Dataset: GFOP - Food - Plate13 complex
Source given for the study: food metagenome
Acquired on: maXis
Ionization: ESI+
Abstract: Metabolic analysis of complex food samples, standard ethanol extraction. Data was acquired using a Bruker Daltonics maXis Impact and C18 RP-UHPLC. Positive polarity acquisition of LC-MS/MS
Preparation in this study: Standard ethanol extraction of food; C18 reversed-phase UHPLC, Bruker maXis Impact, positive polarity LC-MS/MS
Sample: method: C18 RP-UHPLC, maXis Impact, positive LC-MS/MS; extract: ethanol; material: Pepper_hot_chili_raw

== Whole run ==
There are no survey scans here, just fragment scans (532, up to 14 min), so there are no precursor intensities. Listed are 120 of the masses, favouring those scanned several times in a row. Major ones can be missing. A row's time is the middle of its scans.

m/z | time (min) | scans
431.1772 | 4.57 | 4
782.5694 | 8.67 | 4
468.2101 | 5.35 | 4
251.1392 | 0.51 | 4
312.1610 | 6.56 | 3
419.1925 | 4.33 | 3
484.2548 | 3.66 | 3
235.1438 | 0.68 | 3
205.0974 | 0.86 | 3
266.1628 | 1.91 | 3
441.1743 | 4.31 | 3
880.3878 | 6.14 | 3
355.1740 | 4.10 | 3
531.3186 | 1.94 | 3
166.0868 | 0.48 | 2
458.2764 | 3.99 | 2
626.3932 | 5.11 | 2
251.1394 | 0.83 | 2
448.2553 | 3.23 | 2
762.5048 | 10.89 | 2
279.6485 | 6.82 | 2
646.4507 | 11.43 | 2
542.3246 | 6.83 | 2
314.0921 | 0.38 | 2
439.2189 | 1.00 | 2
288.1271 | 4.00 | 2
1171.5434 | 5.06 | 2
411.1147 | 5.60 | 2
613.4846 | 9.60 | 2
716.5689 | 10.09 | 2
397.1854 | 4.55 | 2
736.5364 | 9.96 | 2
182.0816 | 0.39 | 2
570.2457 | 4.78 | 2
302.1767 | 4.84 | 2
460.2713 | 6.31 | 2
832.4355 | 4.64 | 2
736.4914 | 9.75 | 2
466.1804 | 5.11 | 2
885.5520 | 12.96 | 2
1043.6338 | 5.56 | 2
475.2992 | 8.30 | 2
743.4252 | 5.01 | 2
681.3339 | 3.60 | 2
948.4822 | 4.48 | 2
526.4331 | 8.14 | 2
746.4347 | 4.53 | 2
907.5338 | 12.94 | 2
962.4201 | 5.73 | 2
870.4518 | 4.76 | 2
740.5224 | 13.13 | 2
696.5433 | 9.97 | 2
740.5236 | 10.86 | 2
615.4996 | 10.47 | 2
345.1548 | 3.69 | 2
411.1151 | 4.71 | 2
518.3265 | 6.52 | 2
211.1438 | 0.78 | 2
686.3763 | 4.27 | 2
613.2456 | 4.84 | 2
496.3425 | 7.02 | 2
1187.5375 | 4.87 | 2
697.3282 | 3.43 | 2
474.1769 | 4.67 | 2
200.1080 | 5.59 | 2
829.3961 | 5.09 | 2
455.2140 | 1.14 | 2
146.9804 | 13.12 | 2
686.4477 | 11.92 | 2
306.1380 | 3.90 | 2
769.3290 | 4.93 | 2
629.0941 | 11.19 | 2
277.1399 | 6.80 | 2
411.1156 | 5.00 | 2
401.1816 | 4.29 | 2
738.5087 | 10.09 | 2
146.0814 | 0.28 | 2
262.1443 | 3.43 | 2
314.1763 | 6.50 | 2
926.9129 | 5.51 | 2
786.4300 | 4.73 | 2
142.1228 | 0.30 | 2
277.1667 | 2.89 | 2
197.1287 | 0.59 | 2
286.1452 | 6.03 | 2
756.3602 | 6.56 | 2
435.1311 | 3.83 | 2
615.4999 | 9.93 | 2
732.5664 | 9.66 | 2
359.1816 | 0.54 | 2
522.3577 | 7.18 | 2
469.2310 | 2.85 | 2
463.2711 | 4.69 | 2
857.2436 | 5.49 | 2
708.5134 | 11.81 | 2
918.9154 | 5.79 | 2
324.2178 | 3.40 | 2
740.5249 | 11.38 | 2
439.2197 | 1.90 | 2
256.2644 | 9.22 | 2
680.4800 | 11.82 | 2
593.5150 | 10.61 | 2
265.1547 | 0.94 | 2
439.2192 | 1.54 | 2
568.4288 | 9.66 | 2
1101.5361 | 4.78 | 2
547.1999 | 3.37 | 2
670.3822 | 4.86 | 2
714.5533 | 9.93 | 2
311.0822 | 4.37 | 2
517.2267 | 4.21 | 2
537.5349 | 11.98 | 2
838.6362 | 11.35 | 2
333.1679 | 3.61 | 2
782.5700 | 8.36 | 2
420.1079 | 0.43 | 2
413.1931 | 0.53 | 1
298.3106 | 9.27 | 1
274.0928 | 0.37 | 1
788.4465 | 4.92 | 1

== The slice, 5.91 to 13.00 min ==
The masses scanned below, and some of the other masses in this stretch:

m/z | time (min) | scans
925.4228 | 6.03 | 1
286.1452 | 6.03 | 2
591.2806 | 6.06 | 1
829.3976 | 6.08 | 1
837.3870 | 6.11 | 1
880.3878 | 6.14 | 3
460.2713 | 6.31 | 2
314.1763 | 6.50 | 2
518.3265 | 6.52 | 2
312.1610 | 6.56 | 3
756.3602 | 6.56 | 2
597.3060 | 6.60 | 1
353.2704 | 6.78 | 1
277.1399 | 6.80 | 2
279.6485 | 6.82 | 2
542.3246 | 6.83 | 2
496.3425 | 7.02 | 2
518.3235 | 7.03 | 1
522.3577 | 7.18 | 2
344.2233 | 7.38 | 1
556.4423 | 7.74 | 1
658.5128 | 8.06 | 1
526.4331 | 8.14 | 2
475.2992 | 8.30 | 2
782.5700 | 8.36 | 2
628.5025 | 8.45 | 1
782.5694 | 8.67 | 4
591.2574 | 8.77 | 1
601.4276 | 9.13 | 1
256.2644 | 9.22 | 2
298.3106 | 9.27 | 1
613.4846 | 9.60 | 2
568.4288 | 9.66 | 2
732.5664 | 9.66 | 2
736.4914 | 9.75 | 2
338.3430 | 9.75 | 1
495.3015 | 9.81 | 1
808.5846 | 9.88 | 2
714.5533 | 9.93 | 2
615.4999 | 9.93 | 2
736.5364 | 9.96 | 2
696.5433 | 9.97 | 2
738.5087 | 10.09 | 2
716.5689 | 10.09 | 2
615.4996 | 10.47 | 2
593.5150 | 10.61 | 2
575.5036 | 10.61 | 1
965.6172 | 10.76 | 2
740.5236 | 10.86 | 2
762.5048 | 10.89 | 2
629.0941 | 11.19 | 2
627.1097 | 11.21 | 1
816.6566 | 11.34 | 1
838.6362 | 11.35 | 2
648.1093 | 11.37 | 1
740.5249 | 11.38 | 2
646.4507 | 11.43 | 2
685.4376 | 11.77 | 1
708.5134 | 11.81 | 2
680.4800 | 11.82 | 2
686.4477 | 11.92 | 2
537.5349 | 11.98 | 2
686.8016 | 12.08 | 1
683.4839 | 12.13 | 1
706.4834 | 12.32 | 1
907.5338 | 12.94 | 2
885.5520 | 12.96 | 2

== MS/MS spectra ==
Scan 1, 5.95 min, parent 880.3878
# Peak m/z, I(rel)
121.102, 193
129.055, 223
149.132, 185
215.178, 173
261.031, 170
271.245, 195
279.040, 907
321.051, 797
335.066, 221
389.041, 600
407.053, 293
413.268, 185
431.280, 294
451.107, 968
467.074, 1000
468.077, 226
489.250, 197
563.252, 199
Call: Fragments with one fitting formula: 121.102 C9H13+.

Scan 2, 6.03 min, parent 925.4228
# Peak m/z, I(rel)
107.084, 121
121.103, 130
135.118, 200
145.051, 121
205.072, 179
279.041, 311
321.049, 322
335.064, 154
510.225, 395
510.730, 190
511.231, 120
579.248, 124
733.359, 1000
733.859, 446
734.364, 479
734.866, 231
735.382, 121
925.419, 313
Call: Fragments with one fitting formula: 135.118 C10H15+, 121.103 C9H13+.

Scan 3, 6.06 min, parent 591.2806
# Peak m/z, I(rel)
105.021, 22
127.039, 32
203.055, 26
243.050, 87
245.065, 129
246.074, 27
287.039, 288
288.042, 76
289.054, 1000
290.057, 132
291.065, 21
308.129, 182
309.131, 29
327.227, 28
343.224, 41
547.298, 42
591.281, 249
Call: Best ion formula, uncertain: C29H44NaO11+. Confidence 0.66.
Annotated peaks: m/z 591.281 C29H44NaO11+ (precursor) | m/z 343.224 C20H32NaO3+ | m/z 308.129 C16H20O6+• | m/z 289.054 C9H14NaO9+

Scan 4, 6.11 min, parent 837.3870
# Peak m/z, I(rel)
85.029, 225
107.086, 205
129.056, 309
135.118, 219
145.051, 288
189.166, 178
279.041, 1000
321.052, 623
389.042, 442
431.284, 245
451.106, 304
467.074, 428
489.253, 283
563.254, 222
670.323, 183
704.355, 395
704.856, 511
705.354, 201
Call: Fragments with one fitting formula: 135.118 C10H15+, 129.056 C6H9O3+, 107.086 C8H11+, 85.029 C4H5O2+.

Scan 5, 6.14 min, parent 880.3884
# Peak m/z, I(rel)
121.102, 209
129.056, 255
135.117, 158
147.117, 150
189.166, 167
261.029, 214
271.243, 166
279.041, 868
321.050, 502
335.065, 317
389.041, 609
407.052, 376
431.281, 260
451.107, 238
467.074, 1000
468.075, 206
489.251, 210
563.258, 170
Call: Fragments with one fitting formula: 147.117 C11H15+, 135.117 C10H15+, 129.056 C6H9O3+, 121.102 C9H13+.

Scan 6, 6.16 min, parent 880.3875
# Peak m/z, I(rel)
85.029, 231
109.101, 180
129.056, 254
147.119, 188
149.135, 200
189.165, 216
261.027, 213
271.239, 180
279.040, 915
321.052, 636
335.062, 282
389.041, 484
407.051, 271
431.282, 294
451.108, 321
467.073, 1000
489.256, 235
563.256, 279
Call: Fragments with one fitting formula: 147.119 C11H15+, 85.029 C4H5O2+.

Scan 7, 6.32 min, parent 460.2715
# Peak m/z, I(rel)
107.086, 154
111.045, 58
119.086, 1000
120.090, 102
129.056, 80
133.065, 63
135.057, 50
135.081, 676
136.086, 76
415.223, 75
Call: Fragments with one fitting formula: 129.056 C6H9O3+, 119.086 C9H11+, 111.045 C6H7O2+, 107.086 C8H11+.

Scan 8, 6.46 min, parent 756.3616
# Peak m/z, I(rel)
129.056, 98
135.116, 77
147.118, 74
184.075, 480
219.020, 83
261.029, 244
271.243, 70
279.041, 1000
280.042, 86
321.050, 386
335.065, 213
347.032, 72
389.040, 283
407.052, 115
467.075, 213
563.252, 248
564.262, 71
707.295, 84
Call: Fragments with one fitting formula: 147.118 C11H15+.

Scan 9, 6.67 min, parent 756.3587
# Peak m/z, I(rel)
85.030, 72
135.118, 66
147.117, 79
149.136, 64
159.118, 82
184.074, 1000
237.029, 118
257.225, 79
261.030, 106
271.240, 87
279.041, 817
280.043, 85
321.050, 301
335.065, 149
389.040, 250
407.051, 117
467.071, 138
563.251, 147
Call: Fragments with one fitting formula: 159.118 C12H15+, 147.117 C11H15+, 135.118 C10H15+, 85.030 C4H5O2+.

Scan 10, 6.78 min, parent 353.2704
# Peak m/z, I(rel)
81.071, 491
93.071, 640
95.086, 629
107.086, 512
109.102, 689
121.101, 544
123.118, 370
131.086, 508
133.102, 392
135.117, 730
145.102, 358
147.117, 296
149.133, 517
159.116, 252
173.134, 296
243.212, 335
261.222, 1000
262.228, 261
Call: Tentatively the lipid MG 18:3 (C21H36O4, [M+H]+). Confidence 0.51.
Annotated peaks: m/z 261.222 C18H29O+ (loss of C3H8O3) | m/z 243.212 C18H27+ | m/z 173.134 C13H17+ | m/z 159.116 C12H15+ | m/z 149.133 C11H17+ | m/z 147.117 C11H15+ | m/z 145.102 C11H13+ | m/z 135.117 C10H15+ | m/z 133.102 C10H13+ | m/z 131.086 C10H11+ | m/z 123.118 C9H15+ | m/z 121.101 C9H13+ | m/z 109.102 C8H13+ | m/z 107.086 C8H11+ | m/z 95.086 C7H11+ | m/z 93.071 C7H9+ | m/z 81.071 C6H9+

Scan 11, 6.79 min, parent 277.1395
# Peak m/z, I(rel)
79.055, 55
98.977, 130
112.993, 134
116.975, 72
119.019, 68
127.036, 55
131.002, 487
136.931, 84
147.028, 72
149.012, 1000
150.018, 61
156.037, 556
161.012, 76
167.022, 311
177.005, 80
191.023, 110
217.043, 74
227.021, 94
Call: Reads as calcium adduct ion (CaC11H27NO2S+). Confidence 0.58.

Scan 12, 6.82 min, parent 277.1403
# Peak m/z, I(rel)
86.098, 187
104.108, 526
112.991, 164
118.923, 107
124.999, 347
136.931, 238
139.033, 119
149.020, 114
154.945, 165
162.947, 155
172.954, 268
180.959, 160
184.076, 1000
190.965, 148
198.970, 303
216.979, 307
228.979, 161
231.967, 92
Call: Fragments with one fitting formula: 104.108 C5H14NO+, 86.098 C5H12N+. Possible markers: 104.108 (choline).

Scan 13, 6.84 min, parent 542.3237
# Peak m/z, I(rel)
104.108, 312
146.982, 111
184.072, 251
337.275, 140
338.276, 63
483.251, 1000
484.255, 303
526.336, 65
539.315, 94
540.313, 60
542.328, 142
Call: C26H50NNaO7P+; most likely C26H50NO7P as [M+Na]+. No structure assigned. Confidence 0.97. Class: Glycerophospholipids.
Annotated peaks: m/z 542.328 C26H50NNaO7P+ (precursor) | m/z 483.251 C23H41NaO7P+ (loss of C3H9N) | m/z 146.982 C2H5NaO4P+ | m/z 104.108 C5H14NO+

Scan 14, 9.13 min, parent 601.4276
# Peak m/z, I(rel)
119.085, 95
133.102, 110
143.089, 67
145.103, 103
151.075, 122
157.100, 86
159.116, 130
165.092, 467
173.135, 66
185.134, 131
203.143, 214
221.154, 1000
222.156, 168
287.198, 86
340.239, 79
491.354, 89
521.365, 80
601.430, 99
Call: Best ion formula, uncertain: C40H57O4+. Confidence 0.79.
Annotated peaks: m/z 601.430 C40H57O4+ (precursor) | m/z 521.365 C34H49O4+ (loss of C6H8) | m/z 491.354 C33H47O3+ | m/z 221.154 C14H21O2+ | m/z 203.143 C14H19O+ | m/z 185.134 C14H17+ | m/z 165.092 C10H13O2+ | m/z 151.075 C9H11O2+ | m/z 145.103 C11H13+ | m/z 133.102 C10H13+ | m/z 119.085 C9H11+

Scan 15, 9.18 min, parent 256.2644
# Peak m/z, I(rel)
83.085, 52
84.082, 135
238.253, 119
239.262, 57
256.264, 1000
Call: Composition C16H34NO+; not identified further. A better scan would help confirm this.

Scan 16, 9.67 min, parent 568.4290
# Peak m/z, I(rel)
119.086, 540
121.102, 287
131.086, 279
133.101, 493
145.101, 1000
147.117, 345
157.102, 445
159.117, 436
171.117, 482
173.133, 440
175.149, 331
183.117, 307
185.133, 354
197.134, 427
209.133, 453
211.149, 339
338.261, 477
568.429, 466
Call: Tentative formulas, best first: C36H59NO2P+ 0.08. Fragments with one fitting formula: 171.117 C13H15+, 159.117 C12H15+, 157.102 C12H13+, 147.117 C11H15+, 145.101 C11H13+, 131.086 C10H11+, 121.102 C9H13+, 119.086 C9H11+.

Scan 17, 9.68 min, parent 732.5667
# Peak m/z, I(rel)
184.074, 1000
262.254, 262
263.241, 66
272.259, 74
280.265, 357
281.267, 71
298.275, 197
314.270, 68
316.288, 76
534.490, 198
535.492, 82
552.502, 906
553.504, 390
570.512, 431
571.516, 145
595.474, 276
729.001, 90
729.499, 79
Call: Losses from the precursor: C6H10O5 to 570.512, C6H12O6 to 552.502.

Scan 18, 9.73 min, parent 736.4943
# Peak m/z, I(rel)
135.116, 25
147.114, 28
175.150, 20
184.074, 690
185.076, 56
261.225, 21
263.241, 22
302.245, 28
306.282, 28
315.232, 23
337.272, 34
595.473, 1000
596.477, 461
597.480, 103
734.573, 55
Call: Composition C41H71NO8P+; not identified further. Confidence 0.99. Class: Glycerophospholipids.
Annotated peaks: m/z 184.074 C5H15NO4P+

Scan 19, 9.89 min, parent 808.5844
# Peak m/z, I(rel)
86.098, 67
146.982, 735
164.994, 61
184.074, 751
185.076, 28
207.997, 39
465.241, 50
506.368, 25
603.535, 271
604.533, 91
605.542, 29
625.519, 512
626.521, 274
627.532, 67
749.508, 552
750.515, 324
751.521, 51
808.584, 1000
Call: Best ion formula, uncertain: C44H84NNaO8P+. Another ion of the same compound would help confirm this. Confidence 0.74.
Annotated peaks: m/z 808.584 C44H84NNaO8P+ (precursor) | m/z 750.515 C41H76NaO8P+• | m/z 749.508 C41H75NaO8P+ (loss of C3H9N) | m/z 465.241 C23H39NaO6P+ | m/z 164.994 C2H7NaO5P+ | m/z 146.982 C2H5NaO4P+ | m/z 86.098 C5H12N+

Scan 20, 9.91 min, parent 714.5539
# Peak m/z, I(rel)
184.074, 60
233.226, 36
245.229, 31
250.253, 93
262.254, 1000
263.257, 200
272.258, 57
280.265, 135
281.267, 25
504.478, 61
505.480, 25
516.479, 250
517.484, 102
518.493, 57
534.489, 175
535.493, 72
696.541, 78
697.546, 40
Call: Tentatively the lipid HexCer 34:2;O3 (C40H75NO9, [M+H]+). Confidence 0.53.
Annotated peaks: m/z 696.541 C40H74NO8+ (loss of H2O) | m/z 534.489 C34H64NO3+ | m/z 518.493 C34H64NO2+ | m/z 516.479 C34H62NO2+ | m/z 504.478 C33H62NO2+ | m/z 280.265 C18H34NO+ | m/z 272.258 C16H34NO2+ | m/z 262.254 C18H32N+ | m/z 250.253 C17H32N+

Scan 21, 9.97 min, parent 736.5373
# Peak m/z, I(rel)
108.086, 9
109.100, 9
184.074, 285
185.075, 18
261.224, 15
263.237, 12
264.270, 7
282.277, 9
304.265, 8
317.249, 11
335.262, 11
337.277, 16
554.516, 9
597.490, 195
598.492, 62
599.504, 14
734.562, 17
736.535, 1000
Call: Appears at about the same time as scan 20, and the two masses fit one molecule, C40H75NO9, as [M+H]+ there and [M+Na]+ here. Going by this scan only: Tentative formulas, best first: C40H75NNaO9+ 0.09.

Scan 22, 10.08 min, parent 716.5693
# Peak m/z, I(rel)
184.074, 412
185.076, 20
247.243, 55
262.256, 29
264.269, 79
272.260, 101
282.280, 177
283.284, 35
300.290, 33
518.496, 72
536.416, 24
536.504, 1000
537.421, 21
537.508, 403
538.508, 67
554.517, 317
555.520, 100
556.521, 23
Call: Losses from the precursor: C6H10O5 to 554.517, C6H12O6 to 536.504.

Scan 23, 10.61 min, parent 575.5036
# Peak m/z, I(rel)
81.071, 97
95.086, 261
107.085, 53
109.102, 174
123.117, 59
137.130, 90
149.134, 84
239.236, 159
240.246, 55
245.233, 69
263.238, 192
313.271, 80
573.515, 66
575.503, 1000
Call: Best ion formula, uncertain: C37H67O4+. Confidence 0.76.
Annotated peaks: m/z 575.503 C37H67O4+ (precursor) | m/z 263.238 C18H31O+ | m/z 239.236 C16H31O+ | m/z 149.134 C11H17+ | m/z 123.117 C9H15+ | m/z 109.102 C8H13+ | m/z 107.085 C8H11+ | m/z 95.086 C7H11+ | m/z 81.071 C6H9+

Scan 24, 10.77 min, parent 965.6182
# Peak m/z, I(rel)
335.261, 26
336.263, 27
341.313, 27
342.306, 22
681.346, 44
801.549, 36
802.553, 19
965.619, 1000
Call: Tentatively the lipid PI 44:7 (C53H89O13P, [M+H]+). Confidence 0.56.
Annotated peaks: m/z 965.619 C53H90O13P+ (precursor) | m/z 335.261 C21H35O3+

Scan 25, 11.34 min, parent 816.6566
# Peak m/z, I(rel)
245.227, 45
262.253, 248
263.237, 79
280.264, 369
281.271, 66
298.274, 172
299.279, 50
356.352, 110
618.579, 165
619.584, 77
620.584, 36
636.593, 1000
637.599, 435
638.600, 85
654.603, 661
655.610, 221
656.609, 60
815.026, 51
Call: Tentatively the lipid HexCer 40:1;O4 (C46H89NO10, [M+H]+). Confidence 0.67.
Annotated peaks: m/z 655.610 C44H79O3+ | m/z 654.603 C40H80NO5+ | m/z 636.593 C40H78NO4+ | m/z 618.579 C44H74O+• | m/z 356.352 C22H46NO2+ | m/z 298.274 C18H36NO2+ | m/z 280.264 C18H34NO+ | m/z 263.237 C18H31O+ | m/z 262.253 C18H32N+ | m/z 245.227 C18H29+

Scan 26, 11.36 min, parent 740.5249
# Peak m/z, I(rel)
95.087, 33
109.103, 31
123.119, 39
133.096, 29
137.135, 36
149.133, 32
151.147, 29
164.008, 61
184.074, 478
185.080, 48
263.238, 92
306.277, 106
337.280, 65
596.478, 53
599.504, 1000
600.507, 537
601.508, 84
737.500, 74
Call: Composition C41H75NO8P+; not identified further. Confidence 1.00. Class: Glycerophospholipids.
Annotated peaks: m/z 599.504 C39H67O4+ | m/z 263.238 C18H31O+ | m/z 184.074 C5H15NO4P+

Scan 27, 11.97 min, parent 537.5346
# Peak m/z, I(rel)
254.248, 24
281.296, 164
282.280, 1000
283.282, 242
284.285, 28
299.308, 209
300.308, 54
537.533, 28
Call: [M+H]+ of C34H68N2O2; a weak lead is N-[2-(hexadecanoylamino)ethyl]hexadecanamide, CCCCCCCCCCCCCCCC(=O)NCCNC(=O)CCCCCCCCCCCCCCC or something close to it. Confidence 0.68. Class: Fatty Acyls.
Annotated peaks: m/z 537.533 C34H69N2O2+ (precursor) | m/z 299.308 C18H39N2O+ | m/z 282.280 C18H36NO+ | m/z 281.296 C18H37N2+

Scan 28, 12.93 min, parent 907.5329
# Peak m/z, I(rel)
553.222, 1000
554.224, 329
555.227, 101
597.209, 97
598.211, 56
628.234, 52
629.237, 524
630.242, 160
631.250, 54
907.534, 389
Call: Best ion formula, uncertain: C55H72N4NaO6+. Confidence 0.51.
Candidates for C55H72N4O6 [M+Na]+, with the chance of each: Pheophytin-b, C=Cc1c(C)c2cc3nc(c4c5[nH]c(cc6nc(cc1[nH]2)C(C=O)=C6CC)c(C)c5C(=O)C4C(=O)OC)C(CCC(=O)OCC=C(C)CCCC(C)CCCC(C)CCCC(C)C)C3C, p=12% | not listed, p=88%
Annotated peaks: m/z 907.534 C55H72N4NaO6+ (precursor) | m/z 629.237 C35H34N4NaO6+

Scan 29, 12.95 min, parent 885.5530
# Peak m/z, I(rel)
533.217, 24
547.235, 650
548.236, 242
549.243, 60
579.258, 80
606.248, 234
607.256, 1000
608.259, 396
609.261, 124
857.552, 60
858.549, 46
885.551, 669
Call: C55H73N4O6+; most likely C55H72N4O6 as [M+H]+. No structure assigned. Confidence 0.90. Class: Tetrapyrroles and derivatives.
Annotated peaks: m/z 885.551 C55H73N4O6+ (precursor) | m/z 858.549 C54H72N3O6+ (loss of HCN) | m/z 607.256 C35H35N4O6+ | m/z 606.248 C35H34N4O6+• | m/z 579.258 C34H35N4O5+ | m/z 548.236 C34H32N2O5+• | m/z 547.235 C33H31N4O4+

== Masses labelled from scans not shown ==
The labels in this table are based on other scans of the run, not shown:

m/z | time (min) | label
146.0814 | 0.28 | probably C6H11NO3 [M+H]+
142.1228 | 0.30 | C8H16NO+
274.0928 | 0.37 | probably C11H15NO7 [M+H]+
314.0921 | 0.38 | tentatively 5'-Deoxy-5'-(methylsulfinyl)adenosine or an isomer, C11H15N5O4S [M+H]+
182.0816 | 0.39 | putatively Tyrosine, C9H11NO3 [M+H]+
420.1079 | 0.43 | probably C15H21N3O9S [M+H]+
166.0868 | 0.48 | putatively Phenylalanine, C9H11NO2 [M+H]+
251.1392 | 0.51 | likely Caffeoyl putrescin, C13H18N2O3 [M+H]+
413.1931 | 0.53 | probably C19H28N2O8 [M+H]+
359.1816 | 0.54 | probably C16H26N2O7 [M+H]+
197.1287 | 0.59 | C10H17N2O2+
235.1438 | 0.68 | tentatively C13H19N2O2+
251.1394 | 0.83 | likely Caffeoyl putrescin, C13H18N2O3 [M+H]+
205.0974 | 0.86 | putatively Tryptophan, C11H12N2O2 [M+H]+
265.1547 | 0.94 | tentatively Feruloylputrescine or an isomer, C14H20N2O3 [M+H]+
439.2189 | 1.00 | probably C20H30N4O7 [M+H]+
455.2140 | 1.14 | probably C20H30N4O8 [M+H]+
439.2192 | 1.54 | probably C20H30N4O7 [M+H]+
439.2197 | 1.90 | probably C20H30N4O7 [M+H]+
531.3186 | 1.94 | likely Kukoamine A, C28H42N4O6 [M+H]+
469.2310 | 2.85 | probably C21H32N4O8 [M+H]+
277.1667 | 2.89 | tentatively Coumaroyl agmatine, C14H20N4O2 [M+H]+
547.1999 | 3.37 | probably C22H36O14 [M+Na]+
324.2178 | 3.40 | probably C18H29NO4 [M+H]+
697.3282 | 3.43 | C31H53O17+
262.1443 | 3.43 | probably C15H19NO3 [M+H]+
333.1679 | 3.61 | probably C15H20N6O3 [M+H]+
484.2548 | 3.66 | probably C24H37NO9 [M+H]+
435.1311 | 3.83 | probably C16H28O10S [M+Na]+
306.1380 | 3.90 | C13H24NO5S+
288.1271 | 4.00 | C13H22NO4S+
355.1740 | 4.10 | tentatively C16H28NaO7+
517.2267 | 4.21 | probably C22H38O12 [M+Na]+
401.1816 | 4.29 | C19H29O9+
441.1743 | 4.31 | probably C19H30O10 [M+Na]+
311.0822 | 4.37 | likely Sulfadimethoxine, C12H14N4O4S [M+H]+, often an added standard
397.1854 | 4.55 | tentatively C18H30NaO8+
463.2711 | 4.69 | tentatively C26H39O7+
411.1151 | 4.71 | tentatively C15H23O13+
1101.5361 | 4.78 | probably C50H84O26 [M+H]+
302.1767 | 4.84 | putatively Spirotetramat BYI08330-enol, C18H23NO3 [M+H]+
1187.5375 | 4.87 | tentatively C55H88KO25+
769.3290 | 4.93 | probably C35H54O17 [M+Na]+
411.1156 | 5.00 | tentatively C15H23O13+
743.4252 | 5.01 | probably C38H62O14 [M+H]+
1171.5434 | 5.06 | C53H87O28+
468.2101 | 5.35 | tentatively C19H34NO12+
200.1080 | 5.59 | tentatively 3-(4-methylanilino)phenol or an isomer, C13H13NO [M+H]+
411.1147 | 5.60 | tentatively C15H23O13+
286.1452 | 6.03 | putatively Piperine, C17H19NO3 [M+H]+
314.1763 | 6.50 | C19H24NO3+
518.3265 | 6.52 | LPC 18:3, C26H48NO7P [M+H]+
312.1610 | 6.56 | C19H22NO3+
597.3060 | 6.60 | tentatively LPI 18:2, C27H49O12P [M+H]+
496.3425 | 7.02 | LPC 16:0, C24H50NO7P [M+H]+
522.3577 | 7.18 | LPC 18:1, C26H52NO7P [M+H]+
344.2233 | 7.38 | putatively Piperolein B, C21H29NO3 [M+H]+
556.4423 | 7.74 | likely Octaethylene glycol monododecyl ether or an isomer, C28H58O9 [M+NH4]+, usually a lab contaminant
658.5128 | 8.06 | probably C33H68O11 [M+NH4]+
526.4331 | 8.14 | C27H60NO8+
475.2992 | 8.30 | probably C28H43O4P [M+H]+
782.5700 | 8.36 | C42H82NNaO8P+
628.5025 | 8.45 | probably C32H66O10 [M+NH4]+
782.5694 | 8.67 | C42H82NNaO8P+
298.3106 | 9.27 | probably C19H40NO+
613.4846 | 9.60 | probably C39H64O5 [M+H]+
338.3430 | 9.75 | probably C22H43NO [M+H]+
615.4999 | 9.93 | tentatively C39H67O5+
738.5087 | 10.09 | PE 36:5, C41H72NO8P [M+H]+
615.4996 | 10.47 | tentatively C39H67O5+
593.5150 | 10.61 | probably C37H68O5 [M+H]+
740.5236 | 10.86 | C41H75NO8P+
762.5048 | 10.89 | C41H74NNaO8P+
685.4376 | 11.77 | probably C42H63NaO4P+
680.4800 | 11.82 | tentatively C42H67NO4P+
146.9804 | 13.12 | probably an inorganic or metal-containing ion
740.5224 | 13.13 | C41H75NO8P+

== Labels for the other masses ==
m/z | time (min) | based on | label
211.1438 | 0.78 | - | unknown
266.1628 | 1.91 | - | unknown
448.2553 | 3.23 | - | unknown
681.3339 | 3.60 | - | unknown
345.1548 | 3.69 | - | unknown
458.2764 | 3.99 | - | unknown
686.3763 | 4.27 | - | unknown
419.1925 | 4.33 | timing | probably [M+H]+ of the molecule that gives 441.1743 (C19H30O10)
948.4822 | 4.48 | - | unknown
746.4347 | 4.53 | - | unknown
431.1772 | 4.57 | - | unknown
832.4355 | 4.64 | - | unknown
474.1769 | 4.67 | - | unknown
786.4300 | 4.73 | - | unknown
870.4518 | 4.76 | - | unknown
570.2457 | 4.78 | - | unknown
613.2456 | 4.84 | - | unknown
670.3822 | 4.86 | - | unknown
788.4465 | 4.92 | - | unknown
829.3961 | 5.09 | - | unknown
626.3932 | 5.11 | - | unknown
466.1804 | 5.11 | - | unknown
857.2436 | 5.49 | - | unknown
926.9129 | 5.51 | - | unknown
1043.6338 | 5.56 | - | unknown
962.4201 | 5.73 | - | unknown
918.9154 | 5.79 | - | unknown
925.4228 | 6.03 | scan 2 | unknown
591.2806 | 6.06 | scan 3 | tentatively C29H44NaO11+
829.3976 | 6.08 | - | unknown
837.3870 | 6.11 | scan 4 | unknown
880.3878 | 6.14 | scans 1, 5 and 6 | unknown
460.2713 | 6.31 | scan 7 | unknown
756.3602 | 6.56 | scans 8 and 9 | unknown
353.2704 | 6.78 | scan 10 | tentatively MG 18:3, C21H36O4 [M+H]+
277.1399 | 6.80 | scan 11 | probably a calcium adduct ion
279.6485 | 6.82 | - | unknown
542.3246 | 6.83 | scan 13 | probably C26H50NO7P [M+Na]+
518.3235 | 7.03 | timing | probably [M+Na]+ of the molecule that gives 496.3425 (LPC 16:0)
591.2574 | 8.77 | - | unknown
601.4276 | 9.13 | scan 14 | tentatively C40H57O4+
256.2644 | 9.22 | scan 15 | probably C16H34NO+
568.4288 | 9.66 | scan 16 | unknown
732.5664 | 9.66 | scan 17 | unknown
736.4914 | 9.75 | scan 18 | C41H71NO8P+
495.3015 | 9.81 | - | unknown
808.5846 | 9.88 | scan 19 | tentatively C44H84NNaO8P+
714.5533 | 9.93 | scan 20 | tentatively HexCer 34:2;O3, C40H75NO9 [M+H]+
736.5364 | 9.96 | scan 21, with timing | probably [M+Na]+ of the molecule that gives 714.5533 (tentatively HexCer 34:2;O3)
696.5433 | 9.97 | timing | probably [M+H-H2O]+ of the molecule that gives 714.5533 (tentatively HexCer 34:2;O3)
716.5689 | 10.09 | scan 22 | unknown
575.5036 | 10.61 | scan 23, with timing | probably [M+H-H2O]+ of the molecule that gives 593.5150 (C37H68O5)
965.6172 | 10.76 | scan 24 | tentatively PI 44:7, C53H89O13P [M+H]+
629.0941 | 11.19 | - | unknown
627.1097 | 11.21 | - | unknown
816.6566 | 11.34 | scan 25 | tentatively HexCer 40:1;O4, C46H89NO10 [M+H]+
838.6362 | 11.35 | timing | probably [M+Na]+ of the molecule that gives 816.6566 (tentatively HexCer 40:1;O4)
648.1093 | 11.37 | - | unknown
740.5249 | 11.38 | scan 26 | C41H75NO8P+
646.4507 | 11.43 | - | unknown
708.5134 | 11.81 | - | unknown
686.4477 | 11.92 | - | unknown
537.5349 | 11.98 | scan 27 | tentatively N-[2-(hexadecanoylamino)ethyl]hexadecanamide or an isomer, C34H68N2O2 [M+H]+, usually a lab contaminant
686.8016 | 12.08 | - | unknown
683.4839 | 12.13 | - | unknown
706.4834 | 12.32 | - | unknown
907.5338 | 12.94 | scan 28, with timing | probably [M+Na]+ of the molecule that gives 885.5520 (C55H72N4O6)
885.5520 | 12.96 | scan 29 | probably C55H72N4O6 [M+H]+

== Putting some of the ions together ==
- At 4.31 min, 2 masses probably come from one molecule, C19H30O10: 441.1743 [M+Na]+ and 419.1925 [M+H]+.
- At 7.02 min, 2 masses probably come from one molecule, LPC 16:0 (C24H50NO7P): 496.3425 [M+H]+ and 518.3235 [M+Na]+.
- At 9.93 min, 3 masses probably come from one molecule, tentatively HexCer 34:2;O3 (C40H75NO9): 714.5533 [M+H]+, 736.5364 [M+Na]+ and 696.5433 [M+H-H2O]+.
- At 10.61 min, 2 masses probably come from one molecule, C37H68O5: 593.5150 [M+H]+ and 575.5036 [M+H-H2O]+.
- At 11.34 min, 2 masses probably come from one molecule, tentatively HexCer 40:1;O4 (C46H89NO10): 816.6566 [M+H]+ and 838.6362 [M+Na]+.
- At 12.96 min, 2 masses probably come from one molecule, C55H72N4O6: 885.5520 [M+H]+ and 907.5338 [M+Na]+.